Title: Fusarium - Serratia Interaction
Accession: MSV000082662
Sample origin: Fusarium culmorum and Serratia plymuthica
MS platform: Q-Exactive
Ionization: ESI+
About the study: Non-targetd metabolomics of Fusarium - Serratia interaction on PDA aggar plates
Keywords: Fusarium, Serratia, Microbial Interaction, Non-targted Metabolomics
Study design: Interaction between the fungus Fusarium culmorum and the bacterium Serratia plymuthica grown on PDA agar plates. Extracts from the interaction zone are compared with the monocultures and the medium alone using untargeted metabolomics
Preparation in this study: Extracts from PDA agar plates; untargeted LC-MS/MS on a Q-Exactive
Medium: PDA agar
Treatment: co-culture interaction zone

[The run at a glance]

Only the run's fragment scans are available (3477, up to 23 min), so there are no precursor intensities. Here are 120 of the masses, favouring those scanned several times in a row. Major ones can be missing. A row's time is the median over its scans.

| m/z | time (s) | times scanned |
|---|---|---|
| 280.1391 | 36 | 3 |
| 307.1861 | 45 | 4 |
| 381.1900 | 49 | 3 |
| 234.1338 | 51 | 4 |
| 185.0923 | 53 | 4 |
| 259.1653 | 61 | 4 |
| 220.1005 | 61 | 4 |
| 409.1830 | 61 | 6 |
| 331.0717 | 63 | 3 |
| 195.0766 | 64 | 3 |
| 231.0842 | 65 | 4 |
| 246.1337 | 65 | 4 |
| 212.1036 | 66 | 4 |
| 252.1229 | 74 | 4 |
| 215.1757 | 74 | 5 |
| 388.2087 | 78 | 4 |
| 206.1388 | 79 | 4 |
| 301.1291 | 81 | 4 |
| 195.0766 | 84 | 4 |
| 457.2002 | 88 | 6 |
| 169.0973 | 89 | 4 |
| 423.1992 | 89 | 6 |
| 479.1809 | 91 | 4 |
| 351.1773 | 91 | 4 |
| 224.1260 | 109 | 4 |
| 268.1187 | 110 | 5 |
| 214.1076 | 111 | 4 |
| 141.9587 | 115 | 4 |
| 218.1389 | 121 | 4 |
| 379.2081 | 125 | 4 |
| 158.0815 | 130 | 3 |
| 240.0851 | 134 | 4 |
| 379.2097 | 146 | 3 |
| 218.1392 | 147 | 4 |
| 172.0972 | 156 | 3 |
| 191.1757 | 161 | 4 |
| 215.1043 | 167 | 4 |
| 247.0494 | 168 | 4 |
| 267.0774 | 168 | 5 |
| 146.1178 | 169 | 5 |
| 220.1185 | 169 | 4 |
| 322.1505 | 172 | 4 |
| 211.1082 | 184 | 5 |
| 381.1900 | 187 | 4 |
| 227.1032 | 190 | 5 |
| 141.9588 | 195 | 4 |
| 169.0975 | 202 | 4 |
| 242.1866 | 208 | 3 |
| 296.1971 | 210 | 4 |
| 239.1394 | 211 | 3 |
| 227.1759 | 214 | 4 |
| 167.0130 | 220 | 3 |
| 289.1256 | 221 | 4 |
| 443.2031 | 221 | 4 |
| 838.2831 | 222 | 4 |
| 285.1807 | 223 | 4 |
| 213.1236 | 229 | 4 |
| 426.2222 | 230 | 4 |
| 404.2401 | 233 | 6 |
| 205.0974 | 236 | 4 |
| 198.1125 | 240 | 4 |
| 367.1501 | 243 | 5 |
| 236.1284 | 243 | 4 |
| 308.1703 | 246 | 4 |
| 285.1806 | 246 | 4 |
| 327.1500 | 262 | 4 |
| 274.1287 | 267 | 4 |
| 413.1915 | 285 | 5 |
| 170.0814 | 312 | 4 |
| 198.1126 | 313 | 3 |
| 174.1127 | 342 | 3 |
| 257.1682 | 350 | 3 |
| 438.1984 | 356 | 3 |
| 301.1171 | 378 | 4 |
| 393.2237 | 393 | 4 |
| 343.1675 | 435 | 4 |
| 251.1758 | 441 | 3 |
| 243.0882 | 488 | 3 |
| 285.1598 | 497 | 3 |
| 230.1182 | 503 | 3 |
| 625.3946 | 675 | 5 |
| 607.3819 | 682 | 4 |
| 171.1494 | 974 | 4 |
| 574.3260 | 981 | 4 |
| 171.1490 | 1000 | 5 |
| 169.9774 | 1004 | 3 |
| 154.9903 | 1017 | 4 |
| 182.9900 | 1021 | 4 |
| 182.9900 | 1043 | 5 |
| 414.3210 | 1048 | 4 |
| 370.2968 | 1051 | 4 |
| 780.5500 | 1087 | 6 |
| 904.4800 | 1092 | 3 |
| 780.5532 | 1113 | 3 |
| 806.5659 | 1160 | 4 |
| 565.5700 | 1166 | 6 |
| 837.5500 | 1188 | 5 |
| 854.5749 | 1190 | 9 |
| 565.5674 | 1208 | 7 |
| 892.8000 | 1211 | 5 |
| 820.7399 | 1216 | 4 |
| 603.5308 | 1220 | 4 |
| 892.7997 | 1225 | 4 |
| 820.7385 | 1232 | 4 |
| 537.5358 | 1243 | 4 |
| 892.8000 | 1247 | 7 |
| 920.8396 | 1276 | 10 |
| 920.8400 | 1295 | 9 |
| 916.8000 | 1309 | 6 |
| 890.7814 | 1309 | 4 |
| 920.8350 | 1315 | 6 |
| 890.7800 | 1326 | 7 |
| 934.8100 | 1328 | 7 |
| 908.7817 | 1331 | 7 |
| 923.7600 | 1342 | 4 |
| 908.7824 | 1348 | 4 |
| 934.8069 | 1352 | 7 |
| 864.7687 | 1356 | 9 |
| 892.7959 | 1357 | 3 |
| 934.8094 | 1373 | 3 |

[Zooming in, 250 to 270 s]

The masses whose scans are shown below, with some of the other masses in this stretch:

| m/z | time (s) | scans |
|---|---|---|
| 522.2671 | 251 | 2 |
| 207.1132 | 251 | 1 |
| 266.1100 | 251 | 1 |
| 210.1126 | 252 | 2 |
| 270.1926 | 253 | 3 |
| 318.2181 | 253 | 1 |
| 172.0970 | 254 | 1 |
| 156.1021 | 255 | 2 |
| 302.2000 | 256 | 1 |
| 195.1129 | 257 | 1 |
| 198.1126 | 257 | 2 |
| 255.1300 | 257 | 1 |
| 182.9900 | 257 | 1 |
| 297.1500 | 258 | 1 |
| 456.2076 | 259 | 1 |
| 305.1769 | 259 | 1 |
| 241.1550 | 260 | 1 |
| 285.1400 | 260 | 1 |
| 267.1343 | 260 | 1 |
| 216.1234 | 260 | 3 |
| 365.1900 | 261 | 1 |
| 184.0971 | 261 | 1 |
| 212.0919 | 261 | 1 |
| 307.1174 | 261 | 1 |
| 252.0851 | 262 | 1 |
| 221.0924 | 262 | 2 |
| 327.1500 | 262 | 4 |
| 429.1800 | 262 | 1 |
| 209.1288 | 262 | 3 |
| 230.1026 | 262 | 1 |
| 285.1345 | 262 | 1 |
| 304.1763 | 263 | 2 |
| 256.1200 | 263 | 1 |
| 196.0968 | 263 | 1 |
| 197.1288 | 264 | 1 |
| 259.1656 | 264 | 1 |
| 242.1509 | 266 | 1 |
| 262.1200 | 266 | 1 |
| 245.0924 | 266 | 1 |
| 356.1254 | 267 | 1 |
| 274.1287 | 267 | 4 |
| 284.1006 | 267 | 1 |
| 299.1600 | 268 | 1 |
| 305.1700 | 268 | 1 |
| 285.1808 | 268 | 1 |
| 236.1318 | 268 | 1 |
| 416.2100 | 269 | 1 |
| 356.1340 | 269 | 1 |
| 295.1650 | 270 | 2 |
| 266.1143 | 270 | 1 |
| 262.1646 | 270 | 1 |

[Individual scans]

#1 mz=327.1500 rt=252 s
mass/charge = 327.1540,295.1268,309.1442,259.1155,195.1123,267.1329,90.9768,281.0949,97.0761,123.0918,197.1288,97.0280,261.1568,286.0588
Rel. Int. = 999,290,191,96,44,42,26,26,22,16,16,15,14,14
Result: Low-mass fragments fit 123.0918 C7H11N2+, 97.0761 C5H9N2+. No formula scored well. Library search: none.

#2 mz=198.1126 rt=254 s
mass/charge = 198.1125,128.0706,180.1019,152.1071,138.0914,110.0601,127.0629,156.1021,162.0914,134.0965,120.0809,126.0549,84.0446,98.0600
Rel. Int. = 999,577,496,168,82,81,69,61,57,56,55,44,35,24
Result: Composition C10H16NO3+; not identified further. Possibly formed in the source.
Peaks:
  198.1125 C10H16NO3+ precursor
  180.1019 C10H14NO2+ (H2O lost)
  162.0914 C10H12NO+ (2 H2O lost)
  156.1021 C8H14NO2+ (C2H2O lost)
  152.1071 C9H14NO+ (CH2O2 lost)
  138.0914 C8H12NO+ (C2H4O2 lost)
  134.0965 C9H12N+ (CH2O2 + H2O lost)
  128.0706 C6H10NO2+ (C4H6O lost)
  126.0549 C6H8NO2+ (C4H8O lost)
  120.0809 C8H10N+ (C2H6O3 lost)
  110.0601 C6H8NO+ (C4H8O2 lost)
  98.0600 C5H8NO+
  84.0446 C4H6NO+

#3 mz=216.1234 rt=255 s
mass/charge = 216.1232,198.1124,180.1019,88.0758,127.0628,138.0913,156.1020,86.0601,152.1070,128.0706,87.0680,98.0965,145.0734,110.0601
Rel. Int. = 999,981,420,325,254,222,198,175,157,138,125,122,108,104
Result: Composition C10H18NO4+; not identified further.
Peaks:
  216.1232 C10H18NO4+ precursor
  198.1124 C10H16NO3+ (H2O lost)
  180.1019 C10H14NO2+ (2 H2O lost)
  156.1020 C8H14NO2+ (C2H4O2 lost)
  152.1070 C9H14NO+ (CH2O2 + H2O lost)
  138.0913 C8H12NO+ (C2H6O3 lost)
  128.0706 C6H10NO2+ (C4H8O2 lost)
  110.0601 C6H8NO+
  98.0965 C6H12N+
  88.0758 C4H10NO+
  86.0601 C4H8NO+

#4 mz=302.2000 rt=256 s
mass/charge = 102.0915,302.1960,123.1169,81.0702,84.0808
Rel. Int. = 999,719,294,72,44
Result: Low-mass fragments fit 123.1169 C9H15+, 81.0702 C6H9+. No formula scored well. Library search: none.

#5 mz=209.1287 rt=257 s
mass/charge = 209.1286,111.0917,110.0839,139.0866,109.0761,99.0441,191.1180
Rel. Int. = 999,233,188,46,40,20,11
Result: Composition C11H17N2O2+; not identified further.
Peaks:
  209.1286 C11H17N2O2+ precursor
  191.1180 C11H15N2O+ (H2O lost)
  139.0866 C7H11N2O+ (C4H6O lost)
  111.0917 C6H11N2+ (C5H6O2 lost)
  109.0761 C6H9N2+
  99.0441 C5H7O2+

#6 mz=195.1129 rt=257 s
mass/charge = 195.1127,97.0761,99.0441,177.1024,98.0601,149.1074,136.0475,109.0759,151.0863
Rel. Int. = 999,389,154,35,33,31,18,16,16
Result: Composition C10H15N2O2+; not identified further.
Peaks:
  195.1127 C10H15N2O2+ precursor
  177.1024 C10H13N2O+ (H2O lost)
  151.0863 C8H11N2O+ (C2H4O lost)
  149.1074 C9H13N2+ (CH2O2 lost)
  109.0759 C6H9N2+ (C4H6O2 lost)
  99.0441 C5H7O2+ (C5H8N2 lost)
  98.0601 C5H8NO+ (C5H7NO lost)
  97.0761 C5H9N2+ (C5H6O2 lost)

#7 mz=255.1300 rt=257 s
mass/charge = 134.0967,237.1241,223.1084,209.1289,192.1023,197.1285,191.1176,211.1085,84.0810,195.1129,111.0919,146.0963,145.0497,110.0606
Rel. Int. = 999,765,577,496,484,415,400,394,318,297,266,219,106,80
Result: Low-mass fragments fit 111.0919 C6H11N2+, 110.0606 C6H8NO+, 84.0810 C5H10N+. No formula scored well. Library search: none.

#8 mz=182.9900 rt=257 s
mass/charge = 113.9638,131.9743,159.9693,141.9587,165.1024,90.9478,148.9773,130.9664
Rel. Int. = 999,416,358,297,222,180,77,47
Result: Reads as inorganic or metal-containing ion.

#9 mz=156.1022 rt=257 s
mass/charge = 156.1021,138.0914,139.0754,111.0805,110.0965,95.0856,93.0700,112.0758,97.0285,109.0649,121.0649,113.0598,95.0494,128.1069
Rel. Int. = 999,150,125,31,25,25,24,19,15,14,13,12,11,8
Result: Composition C8H14NO2+; not identified further.
Peaks:
  156.1021 C8H14NO2+ precursor
  139.0754 C8H11O2+ (NH3 lost)
  138.0914 C8H12NO+ (H2O lost)
  128.1069 C7H14NO+ (CO lost)
  121.0649 C8H9O+ (H2O + NH3 lost)
  113.0598 C6H9O2+ (C2H5N lost)
  112.0758 C6H10NO+ (C2H4O lost)
  111.0805 C7H11O+ (CH3NO lost)
  110.0965 C7H12N+ (CH2O2 lost)
  109.0649 C7H9O+ (CH5NO lost)
  97.0285 C5H5O2+ (C3H9N lost)
  95.0856 C7H11+ (CH3NO2 lost)
  95.0494 C6H7O+ (C2H7NO lost)
  93.0700 C7H9+ (CH5NO2 lost)

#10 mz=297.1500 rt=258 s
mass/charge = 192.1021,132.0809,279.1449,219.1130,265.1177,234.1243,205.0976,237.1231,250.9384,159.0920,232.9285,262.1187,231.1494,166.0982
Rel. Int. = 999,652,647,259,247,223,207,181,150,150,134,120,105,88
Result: Low-mass fragments fit 159.0920 C10H11N2+. No formula scored well. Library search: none.

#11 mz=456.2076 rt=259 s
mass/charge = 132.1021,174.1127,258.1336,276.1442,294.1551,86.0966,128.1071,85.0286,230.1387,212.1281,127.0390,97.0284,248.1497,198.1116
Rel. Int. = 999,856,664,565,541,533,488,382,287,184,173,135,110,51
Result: C18H34NO12+; most likely C18H33NO12 as [M+H]+. No structure assigned.
Chance of each structure for C18H33NO12 [M+H]+:
  CC(C)CC(NC1OC(CO)C(OC2OC(CO)C(O)C(O)C2O)C(O)C1O)C(=O)O, p=0.17
  none of these, p=0.83
Peaks:
  294.1551 C12H24NO7+
  276.1442 C12H22NO6+
  258.1336 C12H20NO5+
  248.1497 C11H22NO5+
  230.1387 C11H20NO4+
  212.1281 C11H18NO3+
  198.1116 C10H16NO3+
  174.1127 C8H16NO3+
  132.1021 C6H14NO2+
  128.1071 C7H14NO+
  127.0390 C6H7O3+
  97.0284 C5H5O2+
  86.0966 C5H12N+
  85.0286 C4H5O2+

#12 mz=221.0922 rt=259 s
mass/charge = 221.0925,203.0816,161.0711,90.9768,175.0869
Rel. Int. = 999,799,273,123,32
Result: C11H13N2O3+; most likely C11H12N2O3 as [M+H]+. No structure assigned.
Chance of each structure for C11H12N2O3 [M+H]+:
  3-(6-methoxy-1H-benzimidazol-2-yl)propanoic acid, COc1ccc2nc(CCC(=O)O)[nH]c2c1, p=0.10
  none of these, p=0.90
Peaks:
  221.0925 C11H13N2O3+ precursor
  203.0816 C11H11N2O2+ (H2O lost)
  175.0869 C10H11N2O+ (CH2O2 lost)
  161.0711 C9H9N2O+ (C2H4O2 lost)

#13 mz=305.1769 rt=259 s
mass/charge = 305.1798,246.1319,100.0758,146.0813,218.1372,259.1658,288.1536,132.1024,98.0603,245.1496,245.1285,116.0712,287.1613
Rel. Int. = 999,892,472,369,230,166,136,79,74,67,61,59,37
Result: Low-mass fragments fit 98.0603 C5H8NO+. No formula scored well. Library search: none.

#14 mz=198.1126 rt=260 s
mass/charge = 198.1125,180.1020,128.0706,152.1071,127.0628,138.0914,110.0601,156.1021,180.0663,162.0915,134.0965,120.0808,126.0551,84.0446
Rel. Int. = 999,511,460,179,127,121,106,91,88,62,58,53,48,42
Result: Composition C10H16NO3+; not identified further.
Peaks:
  198.1125 C10H16NO3+ precursor
  180.1020 C10H14NO2+ (H2O lost)
  162.0915 C10H12NO+ (2 H2O lost)
  156.1021 C8H14NO2+ (C2H2O lost)
  152.1071 C9H14NO+ (CH2O2 lost)
  138.0914 C8H12NO+ (C2H4O2 lost)
  134.0965 C9H12N+ (CH2O2 + H2O lost)
  128.0706 C6H10NO2+ (C4H6O lost)
  126.0551 C6H8NO2+ (C4H8O lost)
  120.0808 C8H10N+ (C2H6O3 lost)
  110.0601 C6H8NO+ (C4H8O2 lost)
  84.0446 C4H6NO+

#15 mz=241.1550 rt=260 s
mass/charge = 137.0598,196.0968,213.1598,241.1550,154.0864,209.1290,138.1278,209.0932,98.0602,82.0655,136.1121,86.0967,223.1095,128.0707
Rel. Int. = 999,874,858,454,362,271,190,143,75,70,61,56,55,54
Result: Composition C12H21N2O3+; not identified further. This ion alone may not settle the call.
Peaks:
  241.1550 C12H21N2O3+ precursor
  213.1598 C11H21N2O2+ (CO lost)
  209.1290 C11H17N2O2+ (CH4O lost)
  196.0968 C10H14NO3+ (C2H7N lost)
  154.0864 C8H12NO2+ (C4H9NO lost)
  138.1278 C9H16N+
  137.0598 C8H9O2+
  136.1121 C9H14N+
  128.0707 C6H10NO2+
  98.0602 C5H8NO+
  86.0967 C5H12N+
  82.0655 C5H8N+

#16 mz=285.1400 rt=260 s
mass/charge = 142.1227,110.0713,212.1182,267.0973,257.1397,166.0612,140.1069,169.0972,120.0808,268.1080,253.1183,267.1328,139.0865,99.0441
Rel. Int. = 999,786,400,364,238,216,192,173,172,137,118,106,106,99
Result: Low-mass fragments fit 120.0808 C8H10N+, 110.0713 C5H8N3+. No formula scored well. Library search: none.

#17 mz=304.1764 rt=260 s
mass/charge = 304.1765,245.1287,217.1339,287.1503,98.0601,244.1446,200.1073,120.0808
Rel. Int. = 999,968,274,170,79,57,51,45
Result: [M+H]+ of C15H21N5O2; probably N=C(N)NCCCC1NC(=O)C(Cc2ccccc2)NC1=O or a near isomer.
Peaks:
  304.1765 C15H22N5O2+ precursor
  287.1503 C15H19N4O2+ (NH3 lost)
  245.1287 C14H17N2O2+ (CH5N3 lost)
  244.1446 C14H18N3O+ (CH4N2O lost)
  217.1339 C13H17N2O+ (C2H5N3O lost)
  200.1073 C13H14NO+
  120.0808 C8H10N+
  98.0601 C5H8NO+

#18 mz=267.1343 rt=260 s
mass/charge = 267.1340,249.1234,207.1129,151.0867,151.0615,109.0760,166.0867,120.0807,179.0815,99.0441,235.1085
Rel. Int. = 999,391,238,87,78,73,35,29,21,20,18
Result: Composition C13H19N2O4+; not identified further.
Peaks:
  267.1340 C13H19N2O4+ precursor
  249.1234 C13H17N2O3+ (H2O lost)
  235.1085 C12H15N2O3+ (CH4O lost)
  207.1129 C11H15N2O2+ (C2H4O2 lost)
  179.0815 C9H11N2O2+ (C4H8O2 lost)
  166.0867 C9H12NO2+
  151.0867 C8H11N2O+
  120.0807 C8H10N+
  109.0760 C6H9N2+
  99.0441 C5H7O2+

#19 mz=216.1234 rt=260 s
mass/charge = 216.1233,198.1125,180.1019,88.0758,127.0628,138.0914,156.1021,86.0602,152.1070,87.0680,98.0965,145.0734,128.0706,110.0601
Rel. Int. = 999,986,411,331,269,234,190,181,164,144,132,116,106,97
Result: C10H18NO4+; most likely C10H17NO4 as [M+H]+. No structure assigned.
Peaks:
  216.1233 C10H18NO4+ precursor
  198.1125 C10H16NO3+ (H2O lost)
  180.1019 C10H14NO2+ (2 H2O lost)
  156.1021 C8H14NO2+ (C2H4O2 lost)
  152.1070 C9H14NO+ (CH2O2 + H2O lost)
  138.0914 C8H12NO+ (C2H6O3 lost)
  128.0706 C6H10NO2+ (C4H8O2 lost)
  110.0601 C6H8NO+
  98.0965 C6H12N+
  88.0758 C4H10NO+
  86.0602 C4H8NO+

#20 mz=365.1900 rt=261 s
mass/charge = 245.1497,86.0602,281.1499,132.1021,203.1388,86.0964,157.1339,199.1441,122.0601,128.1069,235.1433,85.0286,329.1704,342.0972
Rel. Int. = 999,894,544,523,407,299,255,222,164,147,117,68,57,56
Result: C15H29N2O8+; most likely C15H28N2O8 as [M+H]+. No structure assigned.
Peaks:
  329.1704 C15H25N2O6+ (2 H2O lost)
  281.1499 C14H21N2O4+
  245.1497 C11H21N2O4+
  235.1433 C13H19N2O2+
  203.1388 C9H19N2O3+
  199.1441 C10H19N2O2+
  157.1339 C8H17N2O+
  132.1021 C6H14NO2+
  128.1069 C7H14NO+
  122.0601 C7H8NO+
  86.0964 C5H12N+
  86.0602 C4H8NO+
  85.0286 C4H5O2+

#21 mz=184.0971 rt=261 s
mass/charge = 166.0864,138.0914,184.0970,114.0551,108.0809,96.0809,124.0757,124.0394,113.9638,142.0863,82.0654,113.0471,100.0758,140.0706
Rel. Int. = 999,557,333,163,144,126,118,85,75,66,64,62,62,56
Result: Composition C9H14NO3+; not identified further.
Peaks:
  184.0970 C9H14NO3+ precursor
  166.0864 C9H12NO2+ (H2O lost)
  142.0863 C7H12NO2+ (C2H2O lost)
  140.0706 C7H10NO2+ (C2H4O lost)
  138.0914 C8H12NO+ (CH2O2 lost)
  124.0757 C7H10NO+ (C2H4O2 lost)
  124.0394 C6H6NO2+ (C3H8O lost)
  114.0551 C5H8NO2+ (C4H6O lost)
  108.0809 C7H10N+ (C2H4O3 lost)
  100.0758 C5H10NO+ (C4H4O2 lost)
  96.0809 C6H10N+ (C3H4O3 lost)
  82.0654 C5H8N+

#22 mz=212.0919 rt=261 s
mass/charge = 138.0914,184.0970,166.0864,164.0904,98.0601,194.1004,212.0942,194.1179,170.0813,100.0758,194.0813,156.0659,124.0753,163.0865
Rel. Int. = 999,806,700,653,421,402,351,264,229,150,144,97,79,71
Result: C10H14NO4+; most likely C10H13NO4 as [M+H]+. No structure assigned.
Chance of each structure for C10H13NO4 [M+H]+:
  O=C(C(=O)N1CCCC1C(=O)O)C1CC1 (in silico), p=0.12
  none of these, p=0.88
Peaks:
  212.0942 C10H14NO4+ precursor
  194.0813 C10H12NO3+ (H2O lost)
  184.0970 C9H14NO3+ (CO lost)
  170.0813 C8H12NO3+ (C2H2O lost)
  166.0864 C9H12NO2+ (CH2O2 lost)
  156.0659 C7H10NO3+ (C3H4O lost)
  138.0914 C8H12NO+ (C2H2O3 lost)
  124.0753 C7H10NO+ (C3H4O3 lost)
  100.0758 C5H10NO+
  98.0601 C5H8NO+

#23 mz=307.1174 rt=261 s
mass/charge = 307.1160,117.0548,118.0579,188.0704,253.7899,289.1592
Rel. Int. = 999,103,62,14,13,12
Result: Tentatively CYCLO(-HIS-PHE), O=C1NC(Cc2cnc[nH]2)C(=O)NC1Cc1ccccc1 or a related isomer (C15H16N4O2, [M+Na]+). This ion alone may not settle the call.
Peaks:
  307.1160 C15H16N4NaO2+ precursor
  188.0704 C11H10NO2+

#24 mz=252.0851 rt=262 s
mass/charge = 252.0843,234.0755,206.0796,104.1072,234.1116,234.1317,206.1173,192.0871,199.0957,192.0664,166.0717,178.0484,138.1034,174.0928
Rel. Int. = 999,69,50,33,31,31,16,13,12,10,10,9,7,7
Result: Ion formula probably C10H15NNaO5+. This ion alone may not settle the call.

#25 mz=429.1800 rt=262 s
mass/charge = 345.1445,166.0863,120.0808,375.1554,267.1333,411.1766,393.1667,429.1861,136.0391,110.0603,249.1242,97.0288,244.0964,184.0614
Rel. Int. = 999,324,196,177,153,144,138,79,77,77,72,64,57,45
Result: Low-mass fragments fit 120.0808 C8H10N+, 110.0603 C6H8NO+, 97.0288 C5H5O2+. No formula scored well. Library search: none.

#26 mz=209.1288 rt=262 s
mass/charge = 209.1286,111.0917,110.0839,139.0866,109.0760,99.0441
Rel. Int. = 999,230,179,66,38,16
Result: Composition C11H17N2O2+; not identified further.
Peaks:
  209.1286 C11H17N2O2+ precursor
  139.0866 C7H11N2O+ (C4H6O lost)
  111.0917 C6H11N2+ (C5H6O2 lost)
  109.0760 C6H9N2+
  99.0441 C5H7O2+

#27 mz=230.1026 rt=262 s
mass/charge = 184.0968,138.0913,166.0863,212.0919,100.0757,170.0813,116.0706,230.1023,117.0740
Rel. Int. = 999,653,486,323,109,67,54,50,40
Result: C10H16NO5+; most likely C10H15NO5 as [M+H]+. No structure assigned.
Chance of each structure for C10H15NO5 [M+H]+:
  2-(2-oxopiperidin-1-yl)pentanedioic acid, O=C(O)CCC(C(=O)O)N1CCCCC1=O, p=0.44
  CC(C)C(C(=O)O)N1C(=O)CCC1C(=O)O (in silico), p=0.08
  none of these, p=0.48
Peaks:
  230.1023 C10H16NO5+ precursor
  212.0919 C10H14NO4+ (H2O lost)
  184.0968 C9H14NO3+ (CH2O2 lost)
  170.0813 C8H12NO3+ (C2H4O2 lost)
  166.0863 C9H12NO2+ (CH2O2 + H2O lost)
  138.0913 C8H12NO+ (C2H4O4 lost)
  116.0706 C5H10NO2+
  100.0757 C5H10NO+

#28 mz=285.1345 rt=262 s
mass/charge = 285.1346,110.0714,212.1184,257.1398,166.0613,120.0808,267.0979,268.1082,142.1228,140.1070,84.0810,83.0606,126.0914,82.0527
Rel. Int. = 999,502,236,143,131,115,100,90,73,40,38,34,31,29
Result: Elutes with scan 23, and the two masses fit one molecule, C15H16N4O2, as [M+Na]+ there and [M+H]+ here. Tentatively CYCLO(-HIS-PHE), O=C1NC(Cc2cnc[nH]2)C(=O)NC1Cc1ccccc1 or a related isomer (C15H16N4O2, [M+H]+).
Peaks:
  285.1346 C15H17N4O2+ precursor
  268.1082 C15H14N3O2+ (NH3 lost)
  257.1398 C14H17N4O+ (CO lost)
  212.1184 C13H14N3+ (C2H3NO2 lost)
  166.0613 C7H8N3O2+
  126.0914 C7H12NO+
  120.0808 C8H10N+
  110.0714 C5H8N3+
  84.0810 C5H10N+
  83.0606 C4H7N2+

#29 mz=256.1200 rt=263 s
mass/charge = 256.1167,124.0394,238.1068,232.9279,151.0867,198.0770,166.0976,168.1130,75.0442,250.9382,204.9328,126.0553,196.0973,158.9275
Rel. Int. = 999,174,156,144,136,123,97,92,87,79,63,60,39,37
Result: Low-mass fragments fit 168.1130 C8H14N3O+, 126.0553 C6H8NO2+, 75.0442 C3H7O2+. No formula scored well. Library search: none.

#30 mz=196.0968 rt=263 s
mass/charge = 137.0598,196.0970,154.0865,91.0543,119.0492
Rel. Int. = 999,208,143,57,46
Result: Composition C10H14NO3+; not identified further. Likely class: Phenols.
Peaks:
  196.0970 C10H14NO3+ precursor
  154.0865 C8H12NO2+ (C2H2O lost)
  137.0598 C8H9O2+ (C2H5NO lost)
  119.0492 C8H7O+ (C2H7NO2 lost)
  91.0543 C7H7+

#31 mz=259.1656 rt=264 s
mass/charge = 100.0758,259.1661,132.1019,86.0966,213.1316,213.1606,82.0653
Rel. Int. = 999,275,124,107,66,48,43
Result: C12H23N2O4+; most likely C12H22N2O4 as [M+H]+. No structure assigned.
Peaks:
  259.1661 C12H23N2O4+ precursor
  213.1606 C11H21N2O2+ (CH2O2 lost)
  132.1019 C6H14NO2+
  100.0758 C5H10NO+
  86.0966 C5H12N+
  82.0653 C5H8N+

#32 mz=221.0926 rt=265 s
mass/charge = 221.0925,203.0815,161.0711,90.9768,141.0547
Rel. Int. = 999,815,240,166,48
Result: C11H13N2O3+; most likely C11H12N2O3 as [M+H]+. No structure assigned.
Chance of each structure for C11H12N2O3 [M+H]+:
  3-(6-methoxy-1H-benzimidazol-2-yl)propanoic acid, COc1ccc2nc(CCC(=O)O)[nH]c2c1, p=0.10
  none of these, p=0.90
Peaks:
  221.0925 C11H13N2O3+ precursor
  203.0815 C11H11N2O2+ (H2O lost)
  161.0711 C9H9N2O+ (C2H4O2 lost)
  141.0547 C7H9O3+ (C4H4N2 lost)

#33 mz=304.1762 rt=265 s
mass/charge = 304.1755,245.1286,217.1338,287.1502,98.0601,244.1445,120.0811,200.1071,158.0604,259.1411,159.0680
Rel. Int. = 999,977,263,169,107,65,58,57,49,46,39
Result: [M+H]+ of C15H21N5O2; probably N=C(N)NCCCC1NC(=O)C(Cc2ccccc2)NC1=O or a near isomer. Likely class: Carboxylic acids and derivatives.
Peaks:
  304.1755 C15H22N5O2+ precursor
  287.1502 C15H19N4O2+ (NH3 lost)
  245.1286 C14H17N2O2+ (CH5N3 lost)
  244.1445 C14H18N3O+ (CH4N2O lost)
  217.1338 C13H17N2O+ (C2H5N3O lost)
  200.1071 C13H14NO+
  158.0604 C10H8NO+
  120.0811 C8H10N+
  98.0601 C5H8NO+

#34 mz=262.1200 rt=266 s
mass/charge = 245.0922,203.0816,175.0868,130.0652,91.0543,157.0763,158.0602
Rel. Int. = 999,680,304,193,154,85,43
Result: Composition C13H16N3O3+; not identified further.
Peaks:
  245.0922 C13H13N2O3+ (NH3 lost)
  203.0816 C11H11N2O2+ (C2H5NO lost)
  175.0868 C10H11N2O+ (C3H5NO2 lost)
  158.0602 C10H8NO+
  157.0763 C10H9N2+
  130.0652 C9H8N+
  91.0543 C7H7+

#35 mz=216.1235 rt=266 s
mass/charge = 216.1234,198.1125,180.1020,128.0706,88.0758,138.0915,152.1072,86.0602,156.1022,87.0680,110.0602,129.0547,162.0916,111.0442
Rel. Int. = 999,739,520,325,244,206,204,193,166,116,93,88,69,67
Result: Composition C10H18NO4+; not identified further.
Peaks:
  216.1234 C10H18NO4+ precursor
  198.1125 C10H16NO3+ (H2O lost)
  180.1020 C10H14NO2+ (2 H2O lost)
  162.0916 C10H12NO+ (3 H2O lost)
  156.1022 C8H14NO2+ (C2H4O2 lost)
  152.1072 C9H14NO+ (CH2O2 + H2O lost)
  138.0915 C8H12NO+ (C2H6O3 lost)
  129.0547 C6H9O3+ (C4H9NO lost)
  128.0706 C6H10NO2+ (C4H8O2 lost)
  111.0442 C6H7O2+
  110.0602 C6H8NO+
  88.0758 C4H10NO+
  86.0602 C4H8NO+

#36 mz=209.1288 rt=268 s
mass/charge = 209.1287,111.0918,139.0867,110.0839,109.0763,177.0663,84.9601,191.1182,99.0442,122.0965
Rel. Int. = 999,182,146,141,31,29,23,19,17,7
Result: Composition C11H17N2O2+; not identified further.
Peaks:
  209.1287 C11H17N2O2+ precursor
  191.1182 C11H15N2O+ (H2O lost)
  139.0867 C7H11N2O+ (C4H6O lost)
  122.0965 C8H12N+ (C3H5NO2 lost)
  111.0918 C6H11N2+ (C5H6O2 lost)
  109.0763 C6H9N2+
  99.0442 C5H7O2+

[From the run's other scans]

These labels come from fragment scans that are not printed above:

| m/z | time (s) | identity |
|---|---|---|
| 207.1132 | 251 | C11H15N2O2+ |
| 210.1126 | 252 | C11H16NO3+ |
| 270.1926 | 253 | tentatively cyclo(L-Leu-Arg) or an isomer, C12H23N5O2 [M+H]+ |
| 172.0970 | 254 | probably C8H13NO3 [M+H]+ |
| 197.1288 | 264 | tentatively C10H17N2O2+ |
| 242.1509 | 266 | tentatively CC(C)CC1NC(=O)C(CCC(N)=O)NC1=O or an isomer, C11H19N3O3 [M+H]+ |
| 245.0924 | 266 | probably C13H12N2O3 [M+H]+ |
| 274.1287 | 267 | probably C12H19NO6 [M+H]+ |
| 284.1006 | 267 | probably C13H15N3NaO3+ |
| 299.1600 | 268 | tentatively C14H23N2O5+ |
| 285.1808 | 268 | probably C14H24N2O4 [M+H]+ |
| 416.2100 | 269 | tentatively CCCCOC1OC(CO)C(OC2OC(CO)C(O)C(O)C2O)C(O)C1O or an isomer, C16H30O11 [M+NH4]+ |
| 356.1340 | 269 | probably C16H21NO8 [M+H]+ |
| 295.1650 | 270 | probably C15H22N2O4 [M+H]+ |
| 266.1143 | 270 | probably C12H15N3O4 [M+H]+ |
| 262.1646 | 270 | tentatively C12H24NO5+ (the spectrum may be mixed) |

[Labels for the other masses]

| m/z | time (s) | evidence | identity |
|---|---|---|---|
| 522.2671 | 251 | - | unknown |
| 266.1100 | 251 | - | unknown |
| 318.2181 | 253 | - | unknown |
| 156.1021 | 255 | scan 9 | C8H14NO2+ |
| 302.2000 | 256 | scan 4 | unknown |
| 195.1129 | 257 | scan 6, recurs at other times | C10H15N2O2+ (perhaps background, or a peak's tail) |
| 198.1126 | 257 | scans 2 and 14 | C10H16NO3+ |
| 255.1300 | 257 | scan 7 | unknown |
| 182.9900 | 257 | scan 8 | probably an inorganic or metal-containing ion |
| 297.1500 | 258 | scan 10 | unknown |
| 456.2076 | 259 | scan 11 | probably C18H33NO12 [M+H]+ |
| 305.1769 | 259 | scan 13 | unknown |
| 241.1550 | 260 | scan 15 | probably C12H21N2O3+ |
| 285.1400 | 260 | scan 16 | unknown |
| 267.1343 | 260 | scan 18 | C13H19N2O4+ |
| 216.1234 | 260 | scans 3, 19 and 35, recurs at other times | probably C10H17NO4 [M+H]+ (perhaps background, or a peak's tail) |
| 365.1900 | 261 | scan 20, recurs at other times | probably C15H28N2O8 [M+H]+ (perhaps background, or a peak's tail) |
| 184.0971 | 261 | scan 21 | C9H14NO3+ |
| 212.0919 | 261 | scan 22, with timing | probably [M+H-H2O]+ of the molecule that gives 230.1026 (C10H15NO5) |
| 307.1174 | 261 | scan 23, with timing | probably [M+Na]+ of the molecule that gives 285.1345 (tentatively CYCLO(-HIS-PHE) or an isomer) |
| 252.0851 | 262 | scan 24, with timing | probably [M+Na]+ of the molecule that gives 230.1026 (C10H15NO5) |
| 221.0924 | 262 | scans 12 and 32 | probably C11H12N2O3 [M+H]+ |
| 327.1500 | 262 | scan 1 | unknown |
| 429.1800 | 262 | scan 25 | unknown |
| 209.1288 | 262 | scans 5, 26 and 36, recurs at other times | C11H17N2O2+ (perhaps background, or a peak's tail) |
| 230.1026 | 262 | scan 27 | probably C10H15NO5 [M+H]+ |
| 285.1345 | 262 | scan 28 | tentatively CYCLO(-HIS-PHE) or an isomer, C15H16N4O2 [M+H]+ |
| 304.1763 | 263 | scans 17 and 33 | likely N=C(N)NCCCC1NC(=O)C(Cc2ccccc2)NC1=O or an isomer, C15H21N5O2 [M+H]+ |
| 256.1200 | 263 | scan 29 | unknown |
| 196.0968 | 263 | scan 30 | C10H14NO3+ |
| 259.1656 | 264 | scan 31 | probably C12H22N2O4 [M+H]+ |
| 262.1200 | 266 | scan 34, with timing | probably [M+NH4]+ of the molecule that gives 245.0924 (C13H12N2O3) |
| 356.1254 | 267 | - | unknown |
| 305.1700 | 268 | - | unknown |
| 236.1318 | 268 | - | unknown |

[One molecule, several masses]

- At 262 s, 3 masses probably come from one molecule, C10H15NO5: 230.1026 [M+H]+, 252.0851 [M+Na]+ and 212.0919 [M+H-H2O]+.
- At 262 s, 2 masses probably come from one molecule, tentatively CYCLO(-HIS-PHE) or an isomer (C15H16N4O2): 285.1345 [M+H]+ and 307.1174 [M+Na]+.
- At 266 s, 2 masses probably come from one molecule, C13H12N2O3: 245.0924 [M+H]+ and 262.1200 [M+NH4]+.